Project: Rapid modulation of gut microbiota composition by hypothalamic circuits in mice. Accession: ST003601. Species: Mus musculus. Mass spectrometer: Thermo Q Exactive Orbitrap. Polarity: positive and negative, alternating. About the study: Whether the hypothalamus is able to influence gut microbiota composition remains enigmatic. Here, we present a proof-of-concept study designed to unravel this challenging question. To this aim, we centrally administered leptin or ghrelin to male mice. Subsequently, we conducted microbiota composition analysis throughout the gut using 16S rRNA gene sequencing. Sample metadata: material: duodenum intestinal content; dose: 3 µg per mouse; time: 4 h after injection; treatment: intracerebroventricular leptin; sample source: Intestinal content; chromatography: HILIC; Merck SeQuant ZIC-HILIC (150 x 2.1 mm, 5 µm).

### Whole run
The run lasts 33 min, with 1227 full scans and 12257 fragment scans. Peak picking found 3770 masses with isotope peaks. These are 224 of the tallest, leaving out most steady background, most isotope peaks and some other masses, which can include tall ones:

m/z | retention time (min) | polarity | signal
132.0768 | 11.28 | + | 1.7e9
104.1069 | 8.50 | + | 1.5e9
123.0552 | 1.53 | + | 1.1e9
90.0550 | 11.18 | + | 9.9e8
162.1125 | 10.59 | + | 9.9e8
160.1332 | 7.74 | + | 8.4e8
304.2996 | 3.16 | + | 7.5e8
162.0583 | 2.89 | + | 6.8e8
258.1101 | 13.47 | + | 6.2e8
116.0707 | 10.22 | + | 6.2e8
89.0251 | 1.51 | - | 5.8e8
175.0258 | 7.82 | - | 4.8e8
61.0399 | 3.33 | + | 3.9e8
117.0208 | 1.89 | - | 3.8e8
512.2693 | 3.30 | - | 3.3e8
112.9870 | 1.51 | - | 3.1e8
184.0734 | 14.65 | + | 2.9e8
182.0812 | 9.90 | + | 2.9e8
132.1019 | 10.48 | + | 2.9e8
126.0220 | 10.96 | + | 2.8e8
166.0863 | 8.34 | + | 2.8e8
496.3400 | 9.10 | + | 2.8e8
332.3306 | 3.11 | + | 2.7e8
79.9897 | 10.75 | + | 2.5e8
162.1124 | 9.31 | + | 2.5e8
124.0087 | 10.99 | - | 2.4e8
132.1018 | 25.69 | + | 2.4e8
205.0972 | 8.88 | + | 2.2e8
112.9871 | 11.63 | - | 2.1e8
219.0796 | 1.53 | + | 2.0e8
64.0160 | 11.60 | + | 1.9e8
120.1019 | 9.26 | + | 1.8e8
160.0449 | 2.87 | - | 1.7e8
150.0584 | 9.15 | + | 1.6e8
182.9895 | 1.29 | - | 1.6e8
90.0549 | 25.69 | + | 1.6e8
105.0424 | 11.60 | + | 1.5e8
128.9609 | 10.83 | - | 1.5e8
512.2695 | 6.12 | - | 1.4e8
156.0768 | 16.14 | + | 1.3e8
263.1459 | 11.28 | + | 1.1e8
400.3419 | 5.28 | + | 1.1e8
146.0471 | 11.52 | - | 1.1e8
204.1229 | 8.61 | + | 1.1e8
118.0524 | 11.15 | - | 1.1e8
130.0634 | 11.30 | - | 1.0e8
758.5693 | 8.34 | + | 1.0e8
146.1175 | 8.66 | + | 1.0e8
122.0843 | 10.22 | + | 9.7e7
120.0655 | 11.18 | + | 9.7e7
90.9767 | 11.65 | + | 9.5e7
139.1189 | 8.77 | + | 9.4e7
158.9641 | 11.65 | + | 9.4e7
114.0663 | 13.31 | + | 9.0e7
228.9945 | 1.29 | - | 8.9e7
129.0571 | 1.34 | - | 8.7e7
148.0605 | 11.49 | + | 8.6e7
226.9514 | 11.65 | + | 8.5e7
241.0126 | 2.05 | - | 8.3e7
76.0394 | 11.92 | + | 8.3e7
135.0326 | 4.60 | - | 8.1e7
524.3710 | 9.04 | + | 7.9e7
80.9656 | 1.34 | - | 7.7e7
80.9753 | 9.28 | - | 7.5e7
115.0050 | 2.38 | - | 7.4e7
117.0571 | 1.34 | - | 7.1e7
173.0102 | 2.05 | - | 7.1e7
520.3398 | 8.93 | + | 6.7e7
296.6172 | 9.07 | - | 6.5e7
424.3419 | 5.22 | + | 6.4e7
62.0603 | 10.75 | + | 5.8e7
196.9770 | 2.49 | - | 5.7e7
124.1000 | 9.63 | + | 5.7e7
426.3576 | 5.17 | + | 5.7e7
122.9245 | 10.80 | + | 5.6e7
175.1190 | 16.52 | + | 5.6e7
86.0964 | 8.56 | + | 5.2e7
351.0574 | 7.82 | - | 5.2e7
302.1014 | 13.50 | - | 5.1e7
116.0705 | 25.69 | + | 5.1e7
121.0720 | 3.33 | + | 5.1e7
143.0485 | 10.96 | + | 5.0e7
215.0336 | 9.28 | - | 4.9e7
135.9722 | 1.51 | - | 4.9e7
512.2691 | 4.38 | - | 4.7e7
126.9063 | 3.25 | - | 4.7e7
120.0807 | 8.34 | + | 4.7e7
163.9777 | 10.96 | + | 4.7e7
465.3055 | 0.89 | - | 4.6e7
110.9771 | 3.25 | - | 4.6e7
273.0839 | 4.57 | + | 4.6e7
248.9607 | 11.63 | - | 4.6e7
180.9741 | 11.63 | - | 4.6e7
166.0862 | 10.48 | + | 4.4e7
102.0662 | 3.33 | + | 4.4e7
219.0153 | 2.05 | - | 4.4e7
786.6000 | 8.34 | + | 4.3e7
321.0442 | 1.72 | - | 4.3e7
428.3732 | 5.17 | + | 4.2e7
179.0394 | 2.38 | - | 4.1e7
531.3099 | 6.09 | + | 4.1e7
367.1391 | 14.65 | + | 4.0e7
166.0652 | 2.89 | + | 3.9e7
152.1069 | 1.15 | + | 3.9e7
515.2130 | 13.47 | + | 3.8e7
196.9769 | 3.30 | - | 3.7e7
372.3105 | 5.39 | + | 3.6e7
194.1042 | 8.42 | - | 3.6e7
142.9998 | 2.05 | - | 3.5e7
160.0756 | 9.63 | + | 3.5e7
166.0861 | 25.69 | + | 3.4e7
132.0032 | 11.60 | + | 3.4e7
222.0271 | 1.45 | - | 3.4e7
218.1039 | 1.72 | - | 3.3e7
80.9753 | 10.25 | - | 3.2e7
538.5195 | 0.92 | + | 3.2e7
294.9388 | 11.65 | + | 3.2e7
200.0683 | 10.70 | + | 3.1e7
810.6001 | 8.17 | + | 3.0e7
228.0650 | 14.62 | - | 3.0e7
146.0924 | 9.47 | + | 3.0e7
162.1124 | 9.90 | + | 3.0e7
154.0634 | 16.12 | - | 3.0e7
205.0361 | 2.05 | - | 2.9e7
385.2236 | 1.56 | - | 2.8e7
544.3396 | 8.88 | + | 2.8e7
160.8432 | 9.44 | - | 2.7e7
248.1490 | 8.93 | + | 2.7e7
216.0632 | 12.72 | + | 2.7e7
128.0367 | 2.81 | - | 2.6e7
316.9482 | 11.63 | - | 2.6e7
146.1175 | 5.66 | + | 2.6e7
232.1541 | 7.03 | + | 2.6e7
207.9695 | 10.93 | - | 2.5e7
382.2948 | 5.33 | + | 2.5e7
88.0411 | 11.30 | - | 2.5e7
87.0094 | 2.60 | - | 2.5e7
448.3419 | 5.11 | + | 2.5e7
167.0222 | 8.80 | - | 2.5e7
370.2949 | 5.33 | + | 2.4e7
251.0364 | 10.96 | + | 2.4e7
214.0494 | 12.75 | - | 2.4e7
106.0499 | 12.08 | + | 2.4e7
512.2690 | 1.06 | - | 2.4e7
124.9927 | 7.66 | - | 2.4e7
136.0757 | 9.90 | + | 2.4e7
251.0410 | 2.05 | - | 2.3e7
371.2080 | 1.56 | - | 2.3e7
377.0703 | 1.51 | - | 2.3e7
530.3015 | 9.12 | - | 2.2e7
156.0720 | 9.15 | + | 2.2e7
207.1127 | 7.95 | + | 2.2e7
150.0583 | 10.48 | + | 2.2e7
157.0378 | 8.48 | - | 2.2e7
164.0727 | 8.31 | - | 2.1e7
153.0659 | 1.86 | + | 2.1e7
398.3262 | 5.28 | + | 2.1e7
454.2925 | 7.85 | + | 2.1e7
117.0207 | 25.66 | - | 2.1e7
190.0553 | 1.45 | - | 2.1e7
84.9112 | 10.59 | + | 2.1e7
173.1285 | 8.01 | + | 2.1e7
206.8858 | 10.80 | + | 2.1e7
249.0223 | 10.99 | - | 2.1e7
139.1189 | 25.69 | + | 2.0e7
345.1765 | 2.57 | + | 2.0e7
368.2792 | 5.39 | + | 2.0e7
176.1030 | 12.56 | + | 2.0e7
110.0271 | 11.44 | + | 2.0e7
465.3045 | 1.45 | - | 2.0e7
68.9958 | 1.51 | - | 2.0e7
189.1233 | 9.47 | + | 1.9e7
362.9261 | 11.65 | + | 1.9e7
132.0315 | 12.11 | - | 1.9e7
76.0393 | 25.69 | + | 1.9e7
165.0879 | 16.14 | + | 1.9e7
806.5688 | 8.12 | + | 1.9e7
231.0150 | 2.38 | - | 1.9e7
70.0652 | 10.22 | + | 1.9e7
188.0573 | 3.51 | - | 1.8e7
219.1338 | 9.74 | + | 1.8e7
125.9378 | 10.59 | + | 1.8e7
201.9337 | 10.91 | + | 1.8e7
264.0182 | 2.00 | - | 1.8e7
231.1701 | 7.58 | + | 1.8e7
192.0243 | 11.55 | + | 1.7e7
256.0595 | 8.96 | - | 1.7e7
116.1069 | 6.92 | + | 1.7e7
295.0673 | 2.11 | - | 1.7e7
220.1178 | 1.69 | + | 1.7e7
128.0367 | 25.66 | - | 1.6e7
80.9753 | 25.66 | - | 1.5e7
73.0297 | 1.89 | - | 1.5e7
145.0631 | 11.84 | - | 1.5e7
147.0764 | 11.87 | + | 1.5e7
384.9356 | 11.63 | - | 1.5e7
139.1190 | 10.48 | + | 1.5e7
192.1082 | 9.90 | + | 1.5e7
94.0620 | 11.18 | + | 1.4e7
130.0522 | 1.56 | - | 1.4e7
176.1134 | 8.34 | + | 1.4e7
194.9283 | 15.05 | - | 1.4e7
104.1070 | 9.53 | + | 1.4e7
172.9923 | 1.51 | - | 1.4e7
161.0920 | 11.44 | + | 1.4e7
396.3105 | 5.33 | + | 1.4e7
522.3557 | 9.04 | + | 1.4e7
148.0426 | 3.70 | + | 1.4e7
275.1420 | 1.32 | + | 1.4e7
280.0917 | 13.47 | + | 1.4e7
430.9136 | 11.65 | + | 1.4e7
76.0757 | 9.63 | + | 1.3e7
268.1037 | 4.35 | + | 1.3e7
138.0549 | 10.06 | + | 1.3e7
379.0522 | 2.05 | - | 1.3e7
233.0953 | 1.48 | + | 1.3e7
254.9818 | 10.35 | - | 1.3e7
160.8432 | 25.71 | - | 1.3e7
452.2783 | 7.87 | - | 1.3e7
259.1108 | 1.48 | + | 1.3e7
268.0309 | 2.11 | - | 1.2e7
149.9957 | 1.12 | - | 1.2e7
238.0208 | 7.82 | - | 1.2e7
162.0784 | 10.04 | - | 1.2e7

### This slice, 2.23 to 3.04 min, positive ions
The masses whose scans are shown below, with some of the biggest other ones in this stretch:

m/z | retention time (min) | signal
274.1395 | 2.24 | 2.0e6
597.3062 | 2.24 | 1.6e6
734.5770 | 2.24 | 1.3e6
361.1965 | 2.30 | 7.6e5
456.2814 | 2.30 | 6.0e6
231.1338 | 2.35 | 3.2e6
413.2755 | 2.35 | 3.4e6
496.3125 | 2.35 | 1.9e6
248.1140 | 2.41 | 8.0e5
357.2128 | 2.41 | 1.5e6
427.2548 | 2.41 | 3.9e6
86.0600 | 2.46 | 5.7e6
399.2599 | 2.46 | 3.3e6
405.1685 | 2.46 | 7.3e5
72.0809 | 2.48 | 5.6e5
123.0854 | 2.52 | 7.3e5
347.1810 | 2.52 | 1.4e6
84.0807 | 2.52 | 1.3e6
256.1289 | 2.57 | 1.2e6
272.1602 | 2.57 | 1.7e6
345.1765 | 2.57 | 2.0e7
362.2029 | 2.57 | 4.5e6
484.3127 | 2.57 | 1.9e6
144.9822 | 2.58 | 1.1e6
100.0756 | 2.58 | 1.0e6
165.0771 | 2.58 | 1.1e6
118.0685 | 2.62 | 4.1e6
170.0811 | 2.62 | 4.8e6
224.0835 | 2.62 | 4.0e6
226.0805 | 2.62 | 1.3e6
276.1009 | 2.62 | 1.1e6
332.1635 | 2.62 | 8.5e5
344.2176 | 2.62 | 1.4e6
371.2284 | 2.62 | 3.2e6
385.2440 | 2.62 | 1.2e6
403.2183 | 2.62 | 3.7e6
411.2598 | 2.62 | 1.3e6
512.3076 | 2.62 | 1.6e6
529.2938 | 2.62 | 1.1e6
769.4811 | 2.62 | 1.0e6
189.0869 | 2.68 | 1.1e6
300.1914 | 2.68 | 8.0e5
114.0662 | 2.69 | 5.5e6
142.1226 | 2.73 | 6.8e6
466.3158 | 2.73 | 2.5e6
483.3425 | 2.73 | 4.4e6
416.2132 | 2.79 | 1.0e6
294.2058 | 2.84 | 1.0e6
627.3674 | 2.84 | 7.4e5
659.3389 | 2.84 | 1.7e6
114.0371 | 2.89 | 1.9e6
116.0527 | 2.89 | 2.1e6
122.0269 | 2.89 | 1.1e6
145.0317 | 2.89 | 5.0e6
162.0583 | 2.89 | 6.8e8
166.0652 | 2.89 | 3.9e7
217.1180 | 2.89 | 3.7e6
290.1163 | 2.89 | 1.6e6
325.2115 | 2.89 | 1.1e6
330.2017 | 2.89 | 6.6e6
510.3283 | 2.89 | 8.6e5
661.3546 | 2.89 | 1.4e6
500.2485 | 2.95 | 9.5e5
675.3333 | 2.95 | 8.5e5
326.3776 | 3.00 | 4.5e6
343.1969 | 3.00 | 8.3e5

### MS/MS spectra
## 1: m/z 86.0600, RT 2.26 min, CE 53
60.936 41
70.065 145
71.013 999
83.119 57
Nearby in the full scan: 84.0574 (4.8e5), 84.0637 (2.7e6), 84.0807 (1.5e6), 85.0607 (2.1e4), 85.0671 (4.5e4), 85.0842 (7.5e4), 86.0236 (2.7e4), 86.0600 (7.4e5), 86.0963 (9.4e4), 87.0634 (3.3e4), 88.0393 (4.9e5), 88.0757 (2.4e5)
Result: Best ion formula, uncertain: C4H8NO+. Much of the strong signal is not assigned to this ion.

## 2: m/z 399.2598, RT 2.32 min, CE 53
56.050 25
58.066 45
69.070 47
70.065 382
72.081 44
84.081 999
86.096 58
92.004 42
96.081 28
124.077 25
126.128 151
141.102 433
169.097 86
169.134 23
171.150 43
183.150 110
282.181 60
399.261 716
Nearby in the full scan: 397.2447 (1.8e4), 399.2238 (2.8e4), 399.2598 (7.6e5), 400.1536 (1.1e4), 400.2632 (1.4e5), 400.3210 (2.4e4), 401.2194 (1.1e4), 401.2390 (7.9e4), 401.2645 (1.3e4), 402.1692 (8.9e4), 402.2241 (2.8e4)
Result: Low-mass fragments fit 141.102 C7H13N2O+, 126.128 C8H16N+, 86.096 C5H12N+, 84.081 C5H10N+, 70.065 C4H8N+. Often a marker: 84.081 (lysine or pipecolate immonium), 70.065 (proline immonium); isomers are possible. Ranked ion formulas (unconfirmed): C19H35N4O5+, score 0.45. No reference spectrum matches.

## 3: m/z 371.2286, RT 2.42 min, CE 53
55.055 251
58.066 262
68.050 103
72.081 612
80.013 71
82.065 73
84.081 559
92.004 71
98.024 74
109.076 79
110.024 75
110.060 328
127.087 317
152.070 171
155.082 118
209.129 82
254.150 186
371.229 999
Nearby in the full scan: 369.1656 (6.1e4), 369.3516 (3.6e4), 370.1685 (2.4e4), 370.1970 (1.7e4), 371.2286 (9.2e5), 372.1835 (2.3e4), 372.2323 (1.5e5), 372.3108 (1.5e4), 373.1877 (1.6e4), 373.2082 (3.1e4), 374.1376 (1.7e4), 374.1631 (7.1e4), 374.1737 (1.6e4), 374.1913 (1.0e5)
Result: Best ion formula, uncertain: C17H31N4O5+. This spectrum alone may not be enough to confirm it.
Assigned peaks: m/z 371.229 C17H31N4O5+ (precursor); m/z 254.150 C12H20N3O3+ (C5H11NO2 lost); m/z 209.129 C11H17N2O2+ (C6H14N2O3 lost); m/z 155.082 C7H11N2O2+; m/z 152.070 C8H10NO2+; m/z 127.087 C6H11N2O+; m/z 110.060 C6H8NO+; m/z 110.024 C5H4NO2+; m/z 109.076 C6H9N2+; m/z 98.024 C4H4NO2+; m/z 84.081 C5H10N+; m/z 82.065 C5H8N+; m/z 80.013 C4H2NO+; m/z 72.081 C4H10N+; m/z 68.050 C4H6N+; m/z 58.066 C3H8N+; m/z 55.055 C4H7+

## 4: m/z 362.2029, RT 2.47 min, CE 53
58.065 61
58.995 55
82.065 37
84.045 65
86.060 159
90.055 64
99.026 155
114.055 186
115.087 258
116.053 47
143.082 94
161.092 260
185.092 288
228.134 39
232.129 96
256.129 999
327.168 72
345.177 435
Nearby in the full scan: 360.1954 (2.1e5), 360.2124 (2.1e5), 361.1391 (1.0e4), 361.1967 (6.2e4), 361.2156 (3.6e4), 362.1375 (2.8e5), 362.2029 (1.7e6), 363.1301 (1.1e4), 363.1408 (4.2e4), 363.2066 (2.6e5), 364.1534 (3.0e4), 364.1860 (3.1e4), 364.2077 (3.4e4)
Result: [M+NH4]+ of C14H24N4O6; a weak lead is CC(=O)NC(C)C(=O)NC(C)C(=O)NC(C)C(=O)NC(C)C(=O)O or something close to it. Likely class: Polypeptides.
Assigned peaks: m/z 345.177 C14H25N4O6+ (NH3 lost); m/z 327.168 C14H23N4O5+ (H2O + NH3 lost); m/z 256.129 C11H18N3O4+ (C3H10N2O2 lost); m/z 232.129 C9H18N3O4+ (C5H10N2O2 lost); m/z 185.092 C8H13N2O3+ (C6H15N3O3 lost); m/z 161.092 C6H13N2O3+; m/z 143.082 C6H11N2O2+; m/z 115.087 C5H11N2O+; m/z 114.055 C5H8NO2+; m/z 90.055 C3H8NO2+; m/z 86.060 C4H8NO+; m/z 84.045 C4H6NO+; m/z 58.065 C3H8N+

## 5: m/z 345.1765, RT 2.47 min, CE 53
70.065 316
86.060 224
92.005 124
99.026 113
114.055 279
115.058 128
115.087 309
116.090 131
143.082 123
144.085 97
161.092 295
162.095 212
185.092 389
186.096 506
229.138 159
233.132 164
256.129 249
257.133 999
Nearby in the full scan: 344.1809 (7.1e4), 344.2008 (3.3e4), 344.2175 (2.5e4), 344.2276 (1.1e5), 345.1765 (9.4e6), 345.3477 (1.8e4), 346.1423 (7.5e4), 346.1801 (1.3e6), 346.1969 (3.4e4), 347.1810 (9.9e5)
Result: Comes out with scan 4, and together they fit one molecule, C14H24N4O6, as [M+NH4]+ there and [M+H]+ here. So this ion is probably C14H25N4O6+.

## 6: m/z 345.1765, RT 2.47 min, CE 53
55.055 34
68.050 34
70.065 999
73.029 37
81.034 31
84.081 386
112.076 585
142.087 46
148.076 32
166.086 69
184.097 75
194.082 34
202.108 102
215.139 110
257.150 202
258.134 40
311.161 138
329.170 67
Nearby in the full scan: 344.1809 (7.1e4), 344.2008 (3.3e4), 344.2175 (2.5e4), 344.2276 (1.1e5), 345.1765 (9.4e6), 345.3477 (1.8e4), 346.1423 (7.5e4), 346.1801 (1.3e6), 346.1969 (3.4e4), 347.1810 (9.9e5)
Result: Comes out with scan 4, and together they fit one molecule, C14H24N4O6, as [M+NH4]+ there and [M+H]+ here. The ion is then C14H25N4O6+.
Assigned peaks: m/z 257.150 C12H21N2O4+ (C2H4N2O2 lost); m/z 215.139 C10H19N2O3+ (C4H6N2O3 lost); m/z 202.108 C9H16NO4+ (C5H9N3O2 lost); m/z 184.097 C9H14NO3+ (C5H11N3O3 lost); m/z 166.086 C9H12NO2+ (C5H13N3O4 lost); m/z 142.087 C7H12NO2+; m/z 112.076 C6H10NO+; m/z 84.081 C5H10N+; m/z 70.065 C4H8N+

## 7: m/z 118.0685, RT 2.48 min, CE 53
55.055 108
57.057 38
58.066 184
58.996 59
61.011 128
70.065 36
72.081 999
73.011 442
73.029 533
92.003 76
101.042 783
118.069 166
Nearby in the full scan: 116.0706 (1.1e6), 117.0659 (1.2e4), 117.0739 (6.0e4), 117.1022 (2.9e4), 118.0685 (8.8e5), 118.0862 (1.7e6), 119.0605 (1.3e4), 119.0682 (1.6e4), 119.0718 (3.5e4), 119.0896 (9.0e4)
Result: Likely formula C5H11NS ([M+H]+, ion C5H12NS+).
Assigned peaks: m/z 118.069 C5H12NS+ (precursor); m/z 101.042 C5H9S+ (NH3 lost); m/z 73.011 C3H5S+ (C2H7N lost); m/z 72.081 C4H10N+ (CH2S lost); m/z 61.011 C2H5S+ (C3H7N lost); m/z 58.996 C2H3S+ (C3H9N lost); m/z 58.066 C3H8N+ (C2H4S lost); m/z 55.055 C4H7+ (CH5NS lost)

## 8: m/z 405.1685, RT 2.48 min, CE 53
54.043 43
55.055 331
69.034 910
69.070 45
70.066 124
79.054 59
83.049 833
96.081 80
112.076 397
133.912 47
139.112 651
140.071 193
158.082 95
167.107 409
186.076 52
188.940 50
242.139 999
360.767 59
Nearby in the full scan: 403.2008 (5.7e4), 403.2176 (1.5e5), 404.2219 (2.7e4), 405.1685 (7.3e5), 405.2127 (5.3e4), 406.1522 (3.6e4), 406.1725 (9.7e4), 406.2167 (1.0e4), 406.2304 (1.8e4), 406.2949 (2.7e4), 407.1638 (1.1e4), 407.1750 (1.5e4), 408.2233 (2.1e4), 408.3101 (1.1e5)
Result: Ranked ion formulas (unconfirmed): C17H29N2O7S+, score 0.62. Top candidate: [M+H]+ of C17H28N2O7S. Assuming C17H29N2O7S+: fragment formulas: 242.139 C12H20NO4+, 186.076 C8H12NO4+, 167.107 C10H15O2+, 158.082 C7H12NO3+, 140.071 C7H10NO2+, 139.112 C9H15O+, 112.076 C6H10NO+, 96.081 C6H10N+, 83.049 C5H7O+, 79.054 C6H7+, 70.066 C4H8N+, 69.070 C5H9+, 69.034 C4H5O+, 55.055 C4H7+. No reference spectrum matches.

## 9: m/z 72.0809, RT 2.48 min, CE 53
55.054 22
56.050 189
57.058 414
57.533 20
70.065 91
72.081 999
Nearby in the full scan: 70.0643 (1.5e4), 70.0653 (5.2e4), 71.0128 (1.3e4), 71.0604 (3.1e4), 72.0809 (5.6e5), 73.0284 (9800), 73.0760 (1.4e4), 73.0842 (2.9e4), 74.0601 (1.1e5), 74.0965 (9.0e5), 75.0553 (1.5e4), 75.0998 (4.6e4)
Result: Composition C4H10N+; not identified further.
Assigned peaks: m/z 72.081 C4H10N+ (precursor); m/z 56.050 C3H6N+ (CH4 lost); m/z 55.054 C4H7+ (NH3 lost)

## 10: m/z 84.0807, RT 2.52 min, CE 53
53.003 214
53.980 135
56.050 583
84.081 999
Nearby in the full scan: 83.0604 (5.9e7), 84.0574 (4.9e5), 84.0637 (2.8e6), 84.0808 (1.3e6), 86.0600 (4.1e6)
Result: Likely formula C5H9N ([M+H]+, ion C5H10N+). The spectrum may be mixed.
Assigned peaks: m/z 84.081 C5H10N+ (precursor); m/z 56.050 C3H6N+ (C2H4 lost)
Structure candidates for C5H9N [M+H]+, most likely first: Pentanenitrile, CCCCC#N 0.33; 2-Methylbutyronitrile, CCC(C)C#N 0.04; something else 0.63

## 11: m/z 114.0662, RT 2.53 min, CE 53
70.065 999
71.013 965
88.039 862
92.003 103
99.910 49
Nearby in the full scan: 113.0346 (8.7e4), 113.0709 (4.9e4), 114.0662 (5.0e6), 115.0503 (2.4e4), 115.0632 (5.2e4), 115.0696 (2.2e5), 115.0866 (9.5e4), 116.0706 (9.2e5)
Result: Best ion formula, uncertain: C4H8N3O+. This spectrum alone may not be enough to confirm it. Much of the strong signal is not assigned to this ion.

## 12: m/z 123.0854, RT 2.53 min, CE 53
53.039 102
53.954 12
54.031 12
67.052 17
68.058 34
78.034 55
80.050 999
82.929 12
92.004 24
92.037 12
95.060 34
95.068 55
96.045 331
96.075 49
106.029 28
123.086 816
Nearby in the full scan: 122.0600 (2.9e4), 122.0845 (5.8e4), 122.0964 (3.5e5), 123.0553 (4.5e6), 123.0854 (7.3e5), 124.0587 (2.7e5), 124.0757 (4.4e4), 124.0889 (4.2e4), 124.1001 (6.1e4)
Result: No confident formula. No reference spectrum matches. The spectrum may be mixed.

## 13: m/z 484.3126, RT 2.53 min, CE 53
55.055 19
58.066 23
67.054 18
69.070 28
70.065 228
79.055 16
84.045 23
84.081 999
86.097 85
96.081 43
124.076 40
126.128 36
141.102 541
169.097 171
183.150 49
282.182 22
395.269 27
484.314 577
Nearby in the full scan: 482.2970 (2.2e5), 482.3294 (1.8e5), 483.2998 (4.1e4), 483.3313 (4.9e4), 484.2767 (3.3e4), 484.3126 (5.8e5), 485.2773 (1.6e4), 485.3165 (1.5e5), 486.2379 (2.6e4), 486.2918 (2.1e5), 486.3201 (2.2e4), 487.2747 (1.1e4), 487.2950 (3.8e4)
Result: Best ion formula, uncertain: C23H42N5O6+. This spectrum alone may not be enough to confirm it.
Assigned peaks: m/z 484.314 C23H42N5O6+ (precursor); m/z 183.150 C10H19N2O+; m/z 169.097 C8H13N2O2+; m/z 141.102 C7H13N2O+; m/z 124.076 C7H10NO+; m/z 96.081 C6H10N+; m/z 86.097 C5H12N+; m/z 84.081 C5H10N+; m/z 70.065 C4H8N+

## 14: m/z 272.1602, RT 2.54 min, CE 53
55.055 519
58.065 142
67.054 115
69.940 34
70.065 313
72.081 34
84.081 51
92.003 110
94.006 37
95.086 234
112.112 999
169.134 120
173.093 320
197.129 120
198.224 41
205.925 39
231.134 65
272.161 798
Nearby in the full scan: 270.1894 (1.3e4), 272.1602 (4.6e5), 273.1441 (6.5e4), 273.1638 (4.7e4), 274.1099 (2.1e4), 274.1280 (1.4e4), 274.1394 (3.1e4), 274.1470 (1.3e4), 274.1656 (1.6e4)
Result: Best ion formula, uncertain: C12H22N3O4+. This scan alone may not settle the call.
Assigned peaks: m/z 272.161 C12H22N3O4+ (precursor); m/z 231.134 C10H19N2O4+ (C2H3N lost); m/z 197.129 C10H17N2O2+ (C2H5NO2 lost); m/z 173.093 C7H13N2O3+ (C5H9NO lost); m/z 169.134 C9H17N2O+ (C3H5NO3 lost); m/z 112.112 C7H14N+ (C5H8N2O4 lost); m/z 95.086 C7H11+ (C5H11N3O4 lost); m/z 84.081 C5H10N+ (C7H12N2O4 lost); m/z 70.065 C4H8N+; m/z 67.054 C5H7+; m/z 58.065 C3H8N+; m/z 55.055 C4H7+

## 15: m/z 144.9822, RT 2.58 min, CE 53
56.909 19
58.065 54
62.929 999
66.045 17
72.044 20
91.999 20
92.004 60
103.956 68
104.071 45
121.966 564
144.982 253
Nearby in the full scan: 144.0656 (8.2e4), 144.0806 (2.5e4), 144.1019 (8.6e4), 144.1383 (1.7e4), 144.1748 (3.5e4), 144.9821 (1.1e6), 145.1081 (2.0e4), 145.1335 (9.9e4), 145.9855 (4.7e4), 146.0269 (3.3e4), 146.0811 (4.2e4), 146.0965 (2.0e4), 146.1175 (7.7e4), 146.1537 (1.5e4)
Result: Likely inorganic or metal-containing ion.

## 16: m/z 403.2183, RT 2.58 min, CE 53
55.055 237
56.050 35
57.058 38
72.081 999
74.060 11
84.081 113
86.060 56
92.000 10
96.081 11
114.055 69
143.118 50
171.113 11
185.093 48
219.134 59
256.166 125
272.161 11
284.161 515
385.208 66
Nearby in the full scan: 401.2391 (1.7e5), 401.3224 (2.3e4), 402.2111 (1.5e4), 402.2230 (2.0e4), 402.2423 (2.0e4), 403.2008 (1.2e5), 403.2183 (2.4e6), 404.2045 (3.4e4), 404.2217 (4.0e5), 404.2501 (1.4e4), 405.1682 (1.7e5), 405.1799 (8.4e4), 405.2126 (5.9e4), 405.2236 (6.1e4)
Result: Likely formula C17H30N4O7 ([M+H]+, ion C17H31N4O7+). Likely class: Carboxylic acids and derivatives.
Assigned peaks: m/z 385.208 C17H29N4O6+ (H2O lost); m/z 284.161 C13H22N3O4+ (C4H9NO3 lost); m/z 256.166 C12H22N3O3+ (C5H9NO4 lost); m/z 219.134 C9H19N2O4+ (C8H12N2O3 lost); m/z 185.093 C8H13N2O3+; m/z 143.118 C7H15N2O+; m/z 114.055 C5H8NO2+; m/z 86.060 C4H8NO+; m/z 84.081 C5H10N+; m/z 72.081 C4H10N+; m/z 55.055 C4H7+

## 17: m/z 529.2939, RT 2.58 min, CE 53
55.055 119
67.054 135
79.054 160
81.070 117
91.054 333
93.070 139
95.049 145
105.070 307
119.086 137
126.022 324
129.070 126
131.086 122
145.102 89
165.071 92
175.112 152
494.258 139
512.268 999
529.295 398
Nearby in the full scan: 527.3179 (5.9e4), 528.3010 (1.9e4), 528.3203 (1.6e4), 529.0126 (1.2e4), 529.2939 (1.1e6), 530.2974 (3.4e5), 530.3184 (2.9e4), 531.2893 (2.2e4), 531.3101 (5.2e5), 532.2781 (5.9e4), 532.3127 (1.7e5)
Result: Best ion formula, uncertain: C26H45N2O7S+. This spectrum alone may not be enough to confirm it.
Assigned peaks: m/z 529.295 C26H45N2O7S+ (precursor); m/z 512.268 C26H42NO7S+ (NH3 lost); m/z 494.258 C26H40NO6S+ (H2O + NH3 lost); m/z 175.112 C12H15O+; m/z 165.071 C13H9+; m/z 145.102 C11H13+; m/z 131.086 C10H11+; m/z 129.070 C10H9+; m/z 126.022 C2H8NO3S+; m/z 119.086 C9H11+; m/z 105.070 C8H9+; m/z 95.049 C6H7O+; m/z 93.070 C7H9+; m/z 91.054 C7H7+; m/z 81.070 C6H9+; m/z 79.054 C6H7+; m/z 67.054 C5H7+; m/z 55.055 C4H7+

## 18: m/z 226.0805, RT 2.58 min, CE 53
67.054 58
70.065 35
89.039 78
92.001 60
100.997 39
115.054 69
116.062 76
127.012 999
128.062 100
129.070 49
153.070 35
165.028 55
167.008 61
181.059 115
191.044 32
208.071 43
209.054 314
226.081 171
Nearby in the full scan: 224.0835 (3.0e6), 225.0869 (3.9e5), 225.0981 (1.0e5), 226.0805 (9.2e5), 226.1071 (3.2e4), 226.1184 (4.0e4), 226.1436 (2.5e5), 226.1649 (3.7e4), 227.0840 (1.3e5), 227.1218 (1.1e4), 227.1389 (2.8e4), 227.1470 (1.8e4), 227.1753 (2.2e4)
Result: Composition C12H15ClNO+; not identified further. What was isolated is the M+2 isotope of that ion.

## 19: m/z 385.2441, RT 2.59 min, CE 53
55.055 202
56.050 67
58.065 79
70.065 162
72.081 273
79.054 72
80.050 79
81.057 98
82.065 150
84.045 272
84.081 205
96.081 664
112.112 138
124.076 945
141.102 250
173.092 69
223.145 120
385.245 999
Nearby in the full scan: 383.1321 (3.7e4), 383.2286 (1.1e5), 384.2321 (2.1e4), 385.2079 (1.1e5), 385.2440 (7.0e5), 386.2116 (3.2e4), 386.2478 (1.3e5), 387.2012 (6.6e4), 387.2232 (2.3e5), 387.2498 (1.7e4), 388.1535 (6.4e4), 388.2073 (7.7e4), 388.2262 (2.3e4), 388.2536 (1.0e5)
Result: Ion C18H33N4O5+; neutral C18H32N4O5, RDBE 5; structure open.
Assigned peaks: m/z 385.245 C18H33N4O5+ (precursor); m/z 223.145 C12H19N2O2+ (C6H14N2O3 lost); m/z 173.092 C7H13N2O3+; m/z 141.102 C7H13N2O+; m/z 124.076 C7H10NO+; m/z 112.112 C7H14N+; m/z 96.081 C6H10N+; m/z 84.081 C5H10N+; m/z 84.045 C4H6NO+; m/z 82.065 C5H8N+; m/z 80.050 C5H6N+; m/z 79.054 C6H7+; m/z 72.081 C4H10N+; m/z 70.065 C4H8N+; m/z 58.065 C3H8N+; m/z 56.050 C3H6N+; m/z 55.055 C4H7+

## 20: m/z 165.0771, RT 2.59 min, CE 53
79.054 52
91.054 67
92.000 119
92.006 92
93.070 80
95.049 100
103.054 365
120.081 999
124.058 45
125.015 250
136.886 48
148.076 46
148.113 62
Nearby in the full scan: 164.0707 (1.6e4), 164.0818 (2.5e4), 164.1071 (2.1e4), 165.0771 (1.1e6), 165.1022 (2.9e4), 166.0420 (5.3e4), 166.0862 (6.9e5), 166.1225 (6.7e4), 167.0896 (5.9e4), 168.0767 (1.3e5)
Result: Composition C7H9N4O+; not identified further. This scan alone may not settle the call. Much of the strong signal is not assigned to this ion.

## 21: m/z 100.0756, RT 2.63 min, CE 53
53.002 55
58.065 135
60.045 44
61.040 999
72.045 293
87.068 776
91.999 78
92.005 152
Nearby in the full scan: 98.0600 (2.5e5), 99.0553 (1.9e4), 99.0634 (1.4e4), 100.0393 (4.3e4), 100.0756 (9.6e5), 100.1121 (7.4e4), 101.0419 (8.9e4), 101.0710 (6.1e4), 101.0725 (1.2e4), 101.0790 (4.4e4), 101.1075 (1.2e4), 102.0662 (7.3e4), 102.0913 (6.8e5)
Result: Composition C5H10NO+; not identified further.
Assigned peaks: m/z 72.045 C3H6NO+ (C2H4 lost); m/z 60.045 C2H6NO+ (C3H4 lost); m/z 58.065 C3H8N+ (C2H2O lost); m/z 53.002 C3HO+

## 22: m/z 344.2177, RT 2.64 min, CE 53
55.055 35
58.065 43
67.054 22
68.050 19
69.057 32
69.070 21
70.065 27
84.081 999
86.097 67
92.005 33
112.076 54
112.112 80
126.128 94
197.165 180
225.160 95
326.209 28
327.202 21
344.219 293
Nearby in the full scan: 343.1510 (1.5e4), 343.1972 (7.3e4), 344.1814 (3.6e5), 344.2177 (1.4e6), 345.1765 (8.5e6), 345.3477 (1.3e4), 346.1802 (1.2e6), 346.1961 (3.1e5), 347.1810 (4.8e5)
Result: Level 4: C16H29N3O5 | [M+H]+.
Assigned peaks: m/z 344.219 C16H30N3O5+ (precursor); m/z 225.160 C12H21N2O2+ (C4H9NO3 lost); m/z 197.165 C11H21N2O+ (C5H9NO4 lost); m/z 126.128 C8H16N+; m/z 112.112 C7H14N+; m/z 112.076 C6H10NO+; m/z 86.097 C5H12N+; m/z 84.081 C5H10N+; m/z 58.065 C3H8N+

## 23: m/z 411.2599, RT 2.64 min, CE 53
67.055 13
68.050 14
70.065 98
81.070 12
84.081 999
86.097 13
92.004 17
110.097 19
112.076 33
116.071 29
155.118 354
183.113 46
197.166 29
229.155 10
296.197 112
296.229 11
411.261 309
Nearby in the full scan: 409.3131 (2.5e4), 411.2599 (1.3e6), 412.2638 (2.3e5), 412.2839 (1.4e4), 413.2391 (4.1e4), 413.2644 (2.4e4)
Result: Ion C20H35N4O5+; neutral C20H34N4O5, RDBE 6; structure open.
Assigned peaks: m/z 411.261 C20H35N4O5+ (precursor); m/z 296.197 C15H26N3O3+ (C5H9NO2 lost); m/z 183.113 C9H15N2O2+; m/z 155.118 C8H15N2O+; m/z 84.081 C5H10N+; m/z 70.065 C4H8N+

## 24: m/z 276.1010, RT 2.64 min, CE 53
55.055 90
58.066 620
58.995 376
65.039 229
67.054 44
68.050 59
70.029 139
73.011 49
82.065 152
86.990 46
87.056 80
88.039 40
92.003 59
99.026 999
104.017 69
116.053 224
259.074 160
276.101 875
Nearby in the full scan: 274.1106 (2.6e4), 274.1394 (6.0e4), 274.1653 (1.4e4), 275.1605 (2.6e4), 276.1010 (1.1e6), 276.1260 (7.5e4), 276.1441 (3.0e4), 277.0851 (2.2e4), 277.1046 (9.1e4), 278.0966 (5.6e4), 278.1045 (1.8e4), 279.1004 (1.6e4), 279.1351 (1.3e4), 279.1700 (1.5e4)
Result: Likely formula C10H17N3O4S ([M+H]+, ion C10H18N3O4S+). Likely class: Carboxylic acids and derivatives.
Assigned peaks: m/z 276.101 C10H18N3O4S+ (precursor); m/z 116.053 C5H10NS+ (C5H8N2O4 lost); m/z 104.017 C3H6NOS+ (C7H12N2O3 lost); m/z 99.026 C5H7S+ (C5H11N3O4 lost); m/z 87.056 C3H7N2O+ (C7H11NO3S lost); m/z 86.990 C3H3OS+ (C7H15N3O3 lost); m/z 82.065 C5H8N+ (C5H10N2O4S lost); m/z 73.011 C3H5S+; m/z 70.029 C3H4NO+; m/z 68.050 C4H6N+; m/z 67.054 C5H7+; m/z 65.039 C5H5+; m/z 58.995 C2H3S+; m/z 58.066 C3H8N+; m/z 55.055 C4H7+
Structure candidates for C10H17N3O4S [M+H]+, most likely first: CC1(C)NC(C(=O)NC(CC(N)=O)C(=O)O)CS1 (in silico) 0.17; something else 0.83

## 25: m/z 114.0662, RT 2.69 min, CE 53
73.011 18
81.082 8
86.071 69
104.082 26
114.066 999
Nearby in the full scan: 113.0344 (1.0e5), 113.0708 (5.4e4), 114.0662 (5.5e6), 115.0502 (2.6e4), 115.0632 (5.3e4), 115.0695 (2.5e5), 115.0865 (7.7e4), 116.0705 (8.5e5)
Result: Likely formula C4H7N3O ([M+H]+, ion C4H8N3O+).
Assigned peaks: m/z 114.066 C4H8N3O+ (precursor); m/z 86.071 C3H8N3+ (CO lost)
Structure candidates for C4H7N3O [M+H]+, most likely first: Creatinine, Cn1cc(O)nc1N 0.14; something else 0.86

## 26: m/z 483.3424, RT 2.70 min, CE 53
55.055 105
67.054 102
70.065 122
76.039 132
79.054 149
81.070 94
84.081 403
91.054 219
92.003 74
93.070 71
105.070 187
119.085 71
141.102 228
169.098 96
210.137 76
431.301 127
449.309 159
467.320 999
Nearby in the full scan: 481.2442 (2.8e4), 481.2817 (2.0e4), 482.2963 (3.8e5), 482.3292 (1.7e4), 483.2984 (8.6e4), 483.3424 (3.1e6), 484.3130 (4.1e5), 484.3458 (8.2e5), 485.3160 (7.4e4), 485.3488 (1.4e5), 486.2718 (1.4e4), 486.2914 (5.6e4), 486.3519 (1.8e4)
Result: Best ion formula, uncertain: C26H47N2O6+.
Assigned peaks: m/z 169.098 C8H13N2O2+; m/z 141.102 C7H13N2O+; m/z 119.085 C9H11+; m/z 105.070 C8H9+; m/z 93.070 C7H9+; m/z 91.054 C7H7+; m/z 84.081 C5H10N+; m/z 81.070 C6H9+; m/z 79.054 C6H7+; m/z 76.039 C2H6NO2+; m/z 70.065 C4H8N+; m/z 67.054 C5H7+; m/z 55.055 C4H7+

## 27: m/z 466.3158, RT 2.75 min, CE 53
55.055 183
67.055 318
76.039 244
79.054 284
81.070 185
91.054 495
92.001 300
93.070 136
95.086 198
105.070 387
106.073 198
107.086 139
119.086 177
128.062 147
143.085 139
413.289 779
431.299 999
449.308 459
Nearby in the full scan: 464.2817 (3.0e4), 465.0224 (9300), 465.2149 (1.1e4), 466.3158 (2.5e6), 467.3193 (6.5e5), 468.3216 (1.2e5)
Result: Composition C26H44NO6+; not identified further.
Assigned peaks: m/z 413.289 C23H41O6+ (C3H3N lost); m/z 143.085 C11H11+; m/z 128.062 C10H8+•; m/z 119.086 C9H11+; m/z 107.086 C8H11+; m/z 105.070 C8H9+; m/z 95.086 C7H11+; m/z 93.070 C7H9+; m/z 91.054 C7H7+; m/z 81.070 C6H9+; m/z 79.054 C6H7+; m/z 76.039 C2H6NO2+; m/z 67.055 C5H7+; m/z 55.055 C4H7+

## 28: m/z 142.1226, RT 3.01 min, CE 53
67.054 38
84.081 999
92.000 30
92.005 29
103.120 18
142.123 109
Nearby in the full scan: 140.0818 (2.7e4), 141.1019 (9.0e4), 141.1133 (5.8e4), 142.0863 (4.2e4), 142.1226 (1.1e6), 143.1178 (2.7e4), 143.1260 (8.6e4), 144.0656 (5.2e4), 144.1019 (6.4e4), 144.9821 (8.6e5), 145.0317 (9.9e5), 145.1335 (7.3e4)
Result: Composition C8H16NO+; not identified further.
Assigned peaks: m/z 142.123 C8H16NO+ (precursor); m/z 84.081 C5H10N+ (C3H6O lost)
Structure candidates for C8H15NO [M+H]+, most likely first: Hygrine, CC(=O)CC1CCCN1C 0.09; Pelletierine, CC(=O)CC1CCCCN1 0.08; something else 0.83

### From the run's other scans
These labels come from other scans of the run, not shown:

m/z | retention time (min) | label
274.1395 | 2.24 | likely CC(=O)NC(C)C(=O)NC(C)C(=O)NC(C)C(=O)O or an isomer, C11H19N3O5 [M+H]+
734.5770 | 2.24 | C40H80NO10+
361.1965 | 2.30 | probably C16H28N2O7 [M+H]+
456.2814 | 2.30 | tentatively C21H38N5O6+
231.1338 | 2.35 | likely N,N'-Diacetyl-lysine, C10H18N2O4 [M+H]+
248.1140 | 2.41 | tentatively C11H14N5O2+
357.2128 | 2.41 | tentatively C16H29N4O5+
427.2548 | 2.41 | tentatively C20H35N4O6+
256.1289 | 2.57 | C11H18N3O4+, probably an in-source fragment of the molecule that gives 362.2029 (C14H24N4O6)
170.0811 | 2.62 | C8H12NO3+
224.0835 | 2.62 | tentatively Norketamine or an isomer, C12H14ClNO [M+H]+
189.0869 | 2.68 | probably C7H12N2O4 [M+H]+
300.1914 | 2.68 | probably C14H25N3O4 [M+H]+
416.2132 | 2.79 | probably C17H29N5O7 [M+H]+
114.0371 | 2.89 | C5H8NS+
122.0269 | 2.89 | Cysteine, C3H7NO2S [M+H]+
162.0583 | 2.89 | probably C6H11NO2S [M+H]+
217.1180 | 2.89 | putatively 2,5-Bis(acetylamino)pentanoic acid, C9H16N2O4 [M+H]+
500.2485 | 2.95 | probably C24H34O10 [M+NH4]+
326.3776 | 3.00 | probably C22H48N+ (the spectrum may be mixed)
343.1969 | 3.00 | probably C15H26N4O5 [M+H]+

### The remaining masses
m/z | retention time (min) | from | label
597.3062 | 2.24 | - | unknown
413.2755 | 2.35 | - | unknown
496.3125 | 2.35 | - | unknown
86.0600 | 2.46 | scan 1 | tentatively C4H8NO+ (the spectrum may be mixed)
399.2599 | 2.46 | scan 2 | unknown
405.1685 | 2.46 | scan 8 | unknown
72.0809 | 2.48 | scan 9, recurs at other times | C4H10N+ (perhaps background, or a peak's tail)
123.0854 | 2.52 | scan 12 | unknown
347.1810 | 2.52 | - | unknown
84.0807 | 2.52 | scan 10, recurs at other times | probably C5H9N [M+H]+ (the spectrum may be mixed) (perhaps background, or a peak's tail)
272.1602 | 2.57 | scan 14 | tentatively C12H22N3O4+
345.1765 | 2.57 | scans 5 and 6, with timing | probably [M+H]+ of the molecule that gives 362.2029 (C14H24N4O6)
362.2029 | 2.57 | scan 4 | tentatively CC(=O)NC(C)C(=O)NC(C)C(=O)NC(C)C(=O)NC(C)C(=O)O or an isomer, C14H24N4O6 [M+NH4]+
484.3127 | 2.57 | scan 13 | tentatively C23H42N5O6+
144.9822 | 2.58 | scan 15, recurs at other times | probably an inorganic or metal-containing ion (perhaps background, or a peak's tail)
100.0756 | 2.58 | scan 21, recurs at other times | C5H10NO+ (perhaps background, or a peak's tail)
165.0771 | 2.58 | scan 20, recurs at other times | probably C7H9N4O+ (the spectrum may be mixed) (perhaps background, or a peak's tail)
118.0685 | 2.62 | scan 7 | probably C5H11NS [M+H]+
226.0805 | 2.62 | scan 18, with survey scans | probably an isotope peak of 224.0835
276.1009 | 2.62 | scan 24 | probably C10H17N3O4S [M+H]+
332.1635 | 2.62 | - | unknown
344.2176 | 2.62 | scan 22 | probably C16H29N3O5 [M+H]+
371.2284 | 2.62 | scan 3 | tentatively C17H31N4O5+
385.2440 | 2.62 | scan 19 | C18H33N4O5+
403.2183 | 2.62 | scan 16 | probably C17H30N4O7 [M+H]+
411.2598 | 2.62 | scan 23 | C20H35N4O5+
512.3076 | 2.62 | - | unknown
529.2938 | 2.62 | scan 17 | tentatively C26H45N2O7S+
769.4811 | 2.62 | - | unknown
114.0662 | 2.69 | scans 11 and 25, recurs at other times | probably C4H7N3O [M+H]+ (perhaps background, or a peak's tail)
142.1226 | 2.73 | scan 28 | C8H16NO+
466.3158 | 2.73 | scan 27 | C26H44NO6+
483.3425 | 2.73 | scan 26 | tentatively C26H47N2O6+
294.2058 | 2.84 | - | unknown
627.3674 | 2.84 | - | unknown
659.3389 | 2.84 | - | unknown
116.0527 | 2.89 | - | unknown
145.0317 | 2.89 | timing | probably [M+H-NH3]+ of the molecule that gives 162.0583 (C6H11NO2S)
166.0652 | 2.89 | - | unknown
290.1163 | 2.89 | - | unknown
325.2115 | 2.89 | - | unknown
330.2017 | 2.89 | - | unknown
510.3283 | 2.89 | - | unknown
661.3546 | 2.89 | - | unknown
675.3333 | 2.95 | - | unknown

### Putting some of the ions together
- At 2.57 min, 3 masses probably come from one molecule, tentatively CC(=O)NC(C)C(=O)NC(C)C(=O)NC(C)C(=O)NC(C)C(=O)O or an isomer (C14H24N4O6): 362.2029 [M+NH4]+, 345.1765 [M+H]+ and 256.1289 fragment.
- At 2.89 min, 2 masses probably come from one molecule, C6H11NO2S: 162.0583 [M+H]+ and 145.0317 [M+H-NH3]+.